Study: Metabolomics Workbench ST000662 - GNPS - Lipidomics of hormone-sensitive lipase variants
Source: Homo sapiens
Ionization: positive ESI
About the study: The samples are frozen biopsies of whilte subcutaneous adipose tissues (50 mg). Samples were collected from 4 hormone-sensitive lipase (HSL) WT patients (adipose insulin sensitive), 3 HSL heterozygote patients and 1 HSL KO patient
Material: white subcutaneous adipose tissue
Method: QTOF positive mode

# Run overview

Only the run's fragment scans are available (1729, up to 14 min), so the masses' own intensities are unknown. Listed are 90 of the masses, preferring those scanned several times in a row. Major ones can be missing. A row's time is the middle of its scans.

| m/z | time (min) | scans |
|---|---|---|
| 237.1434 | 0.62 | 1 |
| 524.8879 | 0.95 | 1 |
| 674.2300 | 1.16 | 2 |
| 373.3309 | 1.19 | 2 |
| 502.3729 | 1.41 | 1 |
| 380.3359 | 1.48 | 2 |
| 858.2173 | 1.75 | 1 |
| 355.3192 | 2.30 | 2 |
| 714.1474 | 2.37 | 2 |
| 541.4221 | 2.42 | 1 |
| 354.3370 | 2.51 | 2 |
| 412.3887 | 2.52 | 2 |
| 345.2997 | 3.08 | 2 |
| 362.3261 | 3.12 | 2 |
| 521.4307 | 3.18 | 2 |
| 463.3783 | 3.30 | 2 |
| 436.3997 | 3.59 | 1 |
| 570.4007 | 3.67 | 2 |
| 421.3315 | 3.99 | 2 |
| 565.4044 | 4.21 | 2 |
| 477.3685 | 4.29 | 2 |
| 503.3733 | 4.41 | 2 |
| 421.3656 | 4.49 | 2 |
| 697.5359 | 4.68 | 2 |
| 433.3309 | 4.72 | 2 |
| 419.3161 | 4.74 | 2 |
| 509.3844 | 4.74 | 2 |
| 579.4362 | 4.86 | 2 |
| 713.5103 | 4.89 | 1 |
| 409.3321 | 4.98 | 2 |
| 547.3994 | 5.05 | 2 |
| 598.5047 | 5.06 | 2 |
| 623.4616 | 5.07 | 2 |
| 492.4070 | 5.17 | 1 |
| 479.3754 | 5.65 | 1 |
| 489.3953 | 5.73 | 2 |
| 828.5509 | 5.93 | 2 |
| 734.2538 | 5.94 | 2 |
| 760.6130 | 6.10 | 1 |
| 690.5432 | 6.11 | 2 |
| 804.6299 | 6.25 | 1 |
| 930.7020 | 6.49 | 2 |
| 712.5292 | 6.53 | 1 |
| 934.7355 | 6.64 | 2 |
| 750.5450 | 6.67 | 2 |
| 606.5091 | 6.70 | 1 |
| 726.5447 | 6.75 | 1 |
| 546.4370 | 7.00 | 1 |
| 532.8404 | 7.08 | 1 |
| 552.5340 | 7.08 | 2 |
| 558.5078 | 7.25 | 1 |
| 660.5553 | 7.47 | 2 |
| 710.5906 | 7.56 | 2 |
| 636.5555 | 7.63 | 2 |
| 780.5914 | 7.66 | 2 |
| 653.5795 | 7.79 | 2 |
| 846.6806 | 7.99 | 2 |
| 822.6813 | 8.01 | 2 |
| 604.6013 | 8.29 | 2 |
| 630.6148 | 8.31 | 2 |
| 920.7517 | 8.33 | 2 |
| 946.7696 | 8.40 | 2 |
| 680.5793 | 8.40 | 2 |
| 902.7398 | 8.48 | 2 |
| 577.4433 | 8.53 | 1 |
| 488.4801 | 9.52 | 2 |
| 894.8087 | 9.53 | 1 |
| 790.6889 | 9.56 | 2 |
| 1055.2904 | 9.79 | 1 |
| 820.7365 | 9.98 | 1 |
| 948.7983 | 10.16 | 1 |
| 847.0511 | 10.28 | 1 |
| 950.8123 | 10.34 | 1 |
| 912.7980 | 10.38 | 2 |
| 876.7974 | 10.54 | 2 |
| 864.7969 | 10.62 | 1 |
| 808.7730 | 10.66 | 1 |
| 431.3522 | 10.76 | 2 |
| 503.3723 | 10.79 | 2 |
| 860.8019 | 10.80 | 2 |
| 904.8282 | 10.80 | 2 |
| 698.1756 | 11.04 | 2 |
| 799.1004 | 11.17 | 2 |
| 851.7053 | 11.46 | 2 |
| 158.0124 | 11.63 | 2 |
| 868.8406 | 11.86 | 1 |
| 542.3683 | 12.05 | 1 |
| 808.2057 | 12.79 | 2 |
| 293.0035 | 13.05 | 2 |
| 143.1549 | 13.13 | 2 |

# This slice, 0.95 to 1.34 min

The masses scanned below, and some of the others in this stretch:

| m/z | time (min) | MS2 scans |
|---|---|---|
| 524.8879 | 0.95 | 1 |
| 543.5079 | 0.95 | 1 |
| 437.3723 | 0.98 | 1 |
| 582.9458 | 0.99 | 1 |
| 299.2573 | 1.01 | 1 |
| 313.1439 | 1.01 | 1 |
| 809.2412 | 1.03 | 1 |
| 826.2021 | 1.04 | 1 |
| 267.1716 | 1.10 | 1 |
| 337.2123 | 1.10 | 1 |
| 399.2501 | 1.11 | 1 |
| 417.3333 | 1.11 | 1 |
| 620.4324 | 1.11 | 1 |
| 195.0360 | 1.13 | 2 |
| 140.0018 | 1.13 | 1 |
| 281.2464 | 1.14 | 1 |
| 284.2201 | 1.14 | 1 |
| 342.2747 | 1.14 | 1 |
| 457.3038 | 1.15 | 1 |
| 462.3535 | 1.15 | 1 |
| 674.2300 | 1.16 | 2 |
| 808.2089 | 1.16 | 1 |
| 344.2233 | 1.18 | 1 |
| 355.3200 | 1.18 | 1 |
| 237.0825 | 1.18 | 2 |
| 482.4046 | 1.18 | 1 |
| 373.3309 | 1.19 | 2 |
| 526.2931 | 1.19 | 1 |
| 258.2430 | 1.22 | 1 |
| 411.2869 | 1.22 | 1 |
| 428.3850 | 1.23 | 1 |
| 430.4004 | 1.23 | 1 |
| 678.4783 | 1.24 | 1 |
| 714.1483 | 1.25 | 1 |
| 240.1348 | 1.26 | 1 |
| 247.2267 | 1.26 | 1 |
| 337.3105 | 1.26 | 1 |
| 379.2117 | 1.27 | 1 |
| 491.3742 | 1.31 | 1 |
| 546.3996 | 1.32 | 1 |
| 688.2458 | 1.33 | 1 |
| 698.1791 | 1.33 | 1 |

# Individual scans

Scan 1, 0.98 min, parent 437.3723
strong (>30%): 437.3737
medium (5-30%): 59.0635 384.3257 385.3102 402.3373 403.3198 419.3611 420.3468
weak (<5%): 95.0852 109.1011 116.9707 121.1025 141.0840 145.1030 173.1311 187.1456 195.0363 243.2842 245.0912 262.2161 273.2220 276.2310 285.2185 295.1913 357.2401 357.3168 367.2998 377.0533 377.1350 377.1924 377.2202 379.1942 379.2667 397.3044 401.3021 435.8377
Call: Composition C26H49N2O3+; not identified further.
Peaks:
95.0852: C7H11+
109.1011: C8H13+
187.1456: C9H19N2O2+
262.2161: C17H28NO+
276.2310: C18H30NO+
285.2185: C15H29N2O3+
357.3168: C25H41O+
384.3257: C26H42NO+ (loss of 2 H2O + NH3)
402.3373: C26H44NO2+ (loss of H2O + NH3)
419.3611: C26H47N2O2+ (loss of H2O)
420.3468: C26H46NO3+ (loss of NH3)
437.3737: C26H49N2O3+ (precursor)

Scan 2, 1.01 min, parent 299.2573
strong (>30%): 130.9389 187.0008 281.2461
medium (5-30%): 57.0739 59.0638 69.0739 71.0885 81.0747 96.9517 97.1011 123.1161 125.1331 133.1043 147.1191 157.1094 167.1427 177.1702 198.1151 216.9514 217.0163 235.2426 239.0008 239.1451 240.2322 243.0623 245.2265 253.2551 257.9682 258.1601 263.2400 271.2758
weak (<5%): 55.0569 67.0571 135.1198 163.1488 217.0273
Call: Mass differences fit 3 H2O to 245.2265, CH2O2 + H2O to 235.2426. Small ions: 125.1331 C9H17+, 97.1011 C7H13+. No formula scored well. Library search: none.

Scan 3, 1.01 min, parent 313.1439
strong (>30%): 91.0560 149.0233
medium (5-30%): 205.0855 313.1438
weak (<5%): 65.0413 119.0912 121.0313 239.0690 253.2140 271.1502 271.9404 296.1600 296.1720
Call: Tentative composition C19H21O4+. This spectrum alone may not be enough to confirm it.
Ranked candidates for C19H20O4 [M+H]+:
Benzyl butyl phthalate, CCCCOC(=O)c1ccccc1C(=O)OCc1ccccc1 0.48
something else 0.52
Peaks:
149.0233: C8H5O3+
205.0855: C12H13O3+
239.0690: C15H11O3+ (loss of C4H10O)
313.1438: C19H21O4+ (precursor)

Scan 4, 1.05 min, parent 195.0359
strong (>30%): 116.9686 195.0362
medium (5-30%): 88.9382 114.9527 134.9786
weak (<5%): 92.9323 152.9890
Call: Likely inorganic or metal-containing ion.

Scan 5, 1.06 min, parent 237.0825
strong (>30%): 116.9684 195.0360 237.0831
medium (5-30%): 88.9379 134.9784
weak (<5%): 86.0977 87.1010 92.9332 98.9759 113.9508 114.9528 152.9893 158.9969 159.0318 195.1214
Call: Likely inorganic or metal-containing ion.

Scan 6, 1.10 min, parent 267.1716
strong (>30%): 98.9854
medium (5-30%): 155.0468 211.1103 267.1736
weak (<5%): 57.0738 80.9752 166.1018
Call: C12H27O4P, seen as [M+H]+; assigned to Tributyl phosphate, CCCCOP(=O)(OCCCC)OCCCC.
Ranked candidates for C12H27O4P [M+H]+:
Tributyl phosphate, CCCCOP(=O)(OCCCC)OCCCC 0.92
something else 0.08
Peaks:
98.9854: H4O4P+
155.0468: C4H12O4P+
211.1103: C8H20O4P+ (loss of C4H8)
267.1736: C12H28O4P+ (precursor)

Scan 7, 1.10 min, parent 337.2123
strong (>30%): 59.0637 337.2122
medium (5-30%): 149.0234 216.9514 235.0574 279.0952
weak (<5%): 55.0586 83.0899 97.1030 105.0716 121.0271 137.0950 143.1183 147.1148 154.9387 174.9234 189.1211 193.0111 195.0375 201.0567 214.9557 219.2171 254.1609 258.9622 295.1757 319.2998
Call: Tentative composition C18H34KO3+. This ion alone may not settle the call. Some main peaks are unassigned, so the spectrum may be mixed.

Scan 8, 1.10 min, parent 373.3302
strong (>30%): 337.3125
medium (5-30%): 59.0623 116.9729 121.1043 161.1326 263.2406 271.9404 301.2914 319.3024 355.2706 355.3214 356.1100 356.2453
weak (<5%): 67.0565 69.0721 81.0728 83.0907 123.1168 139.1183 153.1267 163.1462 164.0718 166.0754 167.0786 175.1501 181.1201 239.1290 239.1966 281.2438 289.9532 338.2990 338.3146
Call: Likely formula C22H44O4 ([M+H]+, ion C22H45O4+).
Ranked candidates for C22H44O4 [M+H]+:
13,14-dihydroxy-docosanoic acid, CCCCCCCCC(O)C(O)CCCCCCCCCCCC(=O)O 0.15
12,15-dihydroxydocosanoic acid, CCCCCCCC(O)CCC(O)CCCCCCCCCCC(=O)O 0.07
11,14-dihydroxydocosanoic acid, CCCCCCCCC(O)CCC(O)CCCCCCCCCC(=O)O 0.04
something else 0.74
Peaks:
161.1326: C12H17+
301.2914: C22H37+
337.3125: C22H41O2+ (loss of 2 H2O)
355.3214: C22H43O3+ (loss of H2O)

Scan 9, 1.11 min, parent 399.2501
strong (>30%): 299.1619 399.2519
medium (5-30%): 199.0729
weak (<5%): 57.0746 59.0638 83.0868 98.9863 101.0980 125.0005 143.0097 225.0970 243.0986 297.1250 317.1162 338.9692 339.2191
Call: Neutral formula C18H39O7P ([M+H]+); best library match Tri(butoxyethyl)phosphate, SMILES CCCCOCCOP(=O)(OCCOCCCC)OCCOCCCC. Alternative with the same formula: CCCCOC(C)OP(=O)(OC(C)OCCCC)OC(C)OCCCC.
Peaks:
83.0868: C6H11+
125.0005: C2H6O4P+
143.0097: C2H8O5P+
199.0729: C6H16O5P+
243.0986: C8H20O6P+
299.1619: C12H28O6P+
399.2519: C18H40O7P+ (precursor)

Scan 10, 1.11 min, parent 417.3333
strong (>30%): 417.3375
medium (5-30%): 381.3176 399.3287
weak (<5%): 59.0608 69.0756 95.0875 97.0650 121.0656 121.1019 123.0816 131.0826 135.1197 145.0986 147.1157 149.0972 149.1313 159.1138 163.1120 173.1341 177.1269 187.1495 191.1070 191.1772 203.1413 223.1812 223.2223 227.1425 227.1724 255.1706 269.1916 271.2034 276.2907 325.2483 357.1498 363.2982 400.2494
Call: Likely formula C27H44O3 ([M+H]+, ion C27H45O3+). This scan alone may not settle the call.
Ranked candidates for C27H44O3 [M+H]+:
Secalciferol, C=C1CCC(O)CC1=CC=C1CCCC2(C)C1CCC2C(C)CCC(O)C(C)(C)O 0.29
epoxy-7alpha-hydroxycholesterol, CC(CCC1OC1(C)C)C1CCC2C3C(O)C=C4CC(O)CCC4(C)C3CCC12C 0.23
3-hydroxy-5-cholestenoic acid, CC(CCCC(C)C1CCC2C3CC=C4CC(O)CCC4(C)C3CCC12C)C(=O)O 0.03
something else 0.45
Peaks:
97.0650: C6H9O+
121.0656: C8H9O+
121.1019: C9H13+
123.0816: C8H11O+
149.0972: C10H13O+
163.1120: C11H15O+
177.1269: C12H17O+
187.1495: C14H19+
191.1070: C12H15O2+
227.1425: C16H19O+
381.3176: C27H41O+ (loss of 2 H2O)
399.3287: C27H43O2+ (loss of H2O)
417.3375: C27H45O3+ (precursor)

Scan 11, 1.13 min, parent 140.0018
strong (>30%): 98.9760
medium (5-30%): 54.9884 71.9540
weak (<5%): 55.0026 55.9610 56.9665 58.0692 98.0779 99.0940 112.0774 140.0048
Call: Likely inorganic or metal-containing ion.

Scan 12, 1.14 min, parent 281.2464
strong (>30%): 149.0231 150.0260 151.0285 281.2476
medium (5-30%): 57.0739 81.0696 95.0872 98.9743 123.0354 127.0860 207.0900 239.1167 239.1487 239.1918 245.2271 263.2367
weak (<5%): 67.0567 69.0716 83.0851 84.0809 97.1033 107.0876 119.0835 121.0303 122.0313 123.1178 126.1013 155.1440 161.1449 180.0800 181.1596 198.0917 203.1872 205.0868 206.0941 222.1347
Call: Mass differences fit H2O to 263.2367, 2 H2O to 245.2271. Small ions: 81.0696 C6H9+. No formula scored well. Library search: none.

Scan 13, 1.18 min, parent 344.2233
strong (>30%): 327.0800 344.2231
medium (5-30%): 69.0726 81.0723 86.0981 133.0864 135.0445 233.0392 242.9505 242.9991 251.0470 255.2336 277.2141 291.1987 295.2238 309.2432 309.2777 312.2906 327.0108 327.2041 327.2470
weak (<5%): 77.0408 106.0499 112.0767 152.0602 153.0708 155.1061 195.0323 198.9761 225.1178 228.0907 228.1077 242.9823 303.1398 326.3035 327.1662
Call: Small ions: 112.0767 C6H10NO+, 106.0499 C3H8NO3+. No formula scored well. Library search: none.

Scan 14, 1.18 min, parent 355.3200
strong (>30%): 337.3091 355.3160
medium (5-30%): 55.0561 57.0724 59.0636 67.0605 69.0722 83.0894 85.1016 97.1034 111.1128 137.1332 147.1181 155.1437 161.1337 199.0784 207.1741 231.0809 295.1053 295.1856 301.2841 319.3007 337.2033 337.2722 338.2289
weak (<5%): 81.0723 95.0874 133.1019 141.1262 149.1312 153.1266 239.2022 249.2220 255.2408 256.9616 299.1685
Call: Appears at about the same time as scan 8, and together they fit one molecule, C22H44O4, as [M+H]+ there and [M+H-H2O]+ here. So this ion is probably C22H43O3+.
Ranked candidates for C22H42O3 [M+H]+:
3-hexyl-4-[(2R)-2-hydroxytridecyl]oxetan-2-one, CCCCCCCCCCCC(O)CC1OC(=O)C1CCCCCC 0.04
10-oxo-docosanoic acid, CCCCCCCCCCCCC(=O)CCCCCCCCC(=O)O 0.03
something else 0.93
Peaks:
85.1016: C6H13+
133.1019: C10H13+
137.1332: C10H17+
147.1181: C11H15+
153.1266: C10H17O+
155.1437: C10H19O+
161.1337: C12H17+
239.2022: C15H27O2+
319.3007: C22H39O+ (loss of 2 H2O)
337.3091: C22H41O2+ (loss of H2O)

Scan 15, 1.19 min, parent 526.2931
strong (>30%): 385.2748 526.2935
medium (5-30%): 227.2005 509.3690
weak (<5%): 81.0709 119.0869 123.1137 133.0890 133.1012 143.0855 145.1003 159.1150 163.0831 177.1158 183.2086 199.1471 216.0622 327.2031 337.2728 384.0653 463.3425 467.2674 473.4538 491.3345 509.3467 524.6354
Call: lysophosphatidylethanolamine; LPE 22:6; C27H44NO7P; [M+H]+.
Peaks:
227.2005: C14H27O2+
385.2748: C25H37O3+
526.2935: C27H45NO7P+ (precursor)

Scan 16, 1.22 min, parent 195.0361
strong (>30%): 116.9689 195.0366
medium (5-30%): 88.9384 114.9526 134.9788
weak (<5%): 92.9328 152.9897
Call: Likely inorganic or metal-containing ion.

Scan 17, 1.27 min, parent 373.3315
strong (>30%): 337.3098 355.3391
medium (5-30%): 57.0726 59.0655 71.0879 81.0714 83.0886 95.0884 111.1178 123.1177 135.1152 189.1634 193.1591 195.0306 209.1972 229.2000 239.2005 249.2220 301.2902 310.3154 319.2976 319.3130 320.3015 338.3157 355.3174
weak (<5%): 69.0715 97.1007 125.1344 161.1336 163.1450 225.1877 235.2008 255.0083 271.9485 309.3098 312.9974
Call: Likely formula C22H44O4 ([M+H]+, ion C22H45O4+).

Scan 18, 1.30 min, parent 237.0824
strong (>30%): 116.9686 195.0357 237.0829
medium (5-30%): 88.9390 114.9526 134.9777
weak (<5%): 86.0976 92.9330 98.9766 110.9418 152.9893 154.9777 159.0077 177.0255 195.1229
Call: Likely inorganic or metal-containing ion.

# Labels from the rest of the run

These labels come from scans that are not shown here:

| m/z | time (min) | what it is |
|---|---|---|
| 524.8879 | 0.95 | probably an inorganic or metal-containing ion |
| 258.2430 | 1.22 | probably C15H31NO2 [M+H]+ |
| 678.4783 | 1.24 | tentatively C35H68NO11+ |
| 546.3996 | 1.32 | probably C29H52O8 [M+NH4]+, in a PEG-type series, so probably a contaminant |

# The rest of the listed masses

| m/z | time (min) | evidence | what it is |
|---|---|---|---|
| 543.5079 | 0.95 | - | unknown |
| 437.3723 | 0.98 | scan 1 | C26H49N2O3+ |
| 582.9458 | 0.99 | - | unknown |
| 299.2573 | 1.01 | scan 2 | unknown |
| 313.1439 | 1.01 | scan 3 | tentatively C19H21O4+ |
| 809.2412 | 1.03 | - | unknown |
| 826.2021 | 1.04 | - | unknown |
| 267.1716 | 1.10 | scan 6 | Tributyl phosphate, C12H27O4P [M+H]+, usually a lab contaminant |
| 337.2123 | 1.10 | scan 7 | tentatively C18H34KO3+ (the spectrum may be mixed) |
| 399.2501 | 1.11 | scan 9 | putatively Tri(butoxyethyl)phosphate or an isomer, C18H39O7P [M+H]+, usually a lab contaminant |
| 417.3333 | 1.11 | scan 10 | probably C27H44O3 [M+H]+ |
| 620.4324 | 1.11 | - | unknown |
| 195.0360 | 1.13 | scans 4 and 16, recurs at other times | probably an inorganic or metal-containing ion (perhaps background, or a peak's tail) |
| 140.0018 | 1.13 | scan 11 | probably an inorganic or metal-containing ion |
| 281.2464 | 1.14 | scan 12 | unknown |
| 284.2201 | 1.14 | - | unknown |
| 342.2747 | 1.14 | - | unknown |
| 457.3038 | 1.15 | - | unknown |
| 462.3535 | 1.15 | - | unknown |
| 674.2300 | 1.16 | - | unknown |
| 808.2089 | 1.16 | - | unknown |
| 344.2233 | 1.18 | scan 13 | unknown |
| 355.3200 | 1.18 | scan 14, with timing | probably [M+H-H2O]+ of the molecule that gives 373.3309 (C22H44O4) |
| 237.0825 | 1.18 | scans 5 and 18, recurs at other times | probably an inorganic or metal-containing ion (perhaps background, or a peak's tail) |
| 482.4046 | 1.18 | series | probably a PEG-type polymer or detergent, in a series 44.026 Da apart in neutral mass |
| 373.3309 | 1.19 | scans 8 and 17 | probably C22H44O4 [M+H]+ |
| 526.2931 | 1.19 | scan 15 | LPE 22:6, C27H44NO7P [M+H]+ |
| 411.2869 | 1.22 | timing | probably [M+K]+ of the molecule that gives 373.3309 (C22H44O4) |
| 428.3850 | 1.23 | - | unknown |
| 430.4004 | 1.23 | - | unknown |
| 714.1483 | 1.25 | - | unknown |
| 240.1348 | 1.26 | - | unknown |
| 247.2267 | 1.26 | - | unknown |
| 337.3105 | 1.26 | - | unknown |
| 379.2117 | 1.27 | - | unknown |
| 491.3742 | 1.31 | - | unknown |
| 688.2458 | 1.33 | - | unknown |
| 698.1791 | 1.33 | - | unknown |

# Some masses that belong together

- At 1.19 min, 3 masses probably come from one molecule, C22H44O4: 373.3309 [M+H]+, 411.2869 [M+K]+ and 355.3200 [M+H-H2O]+.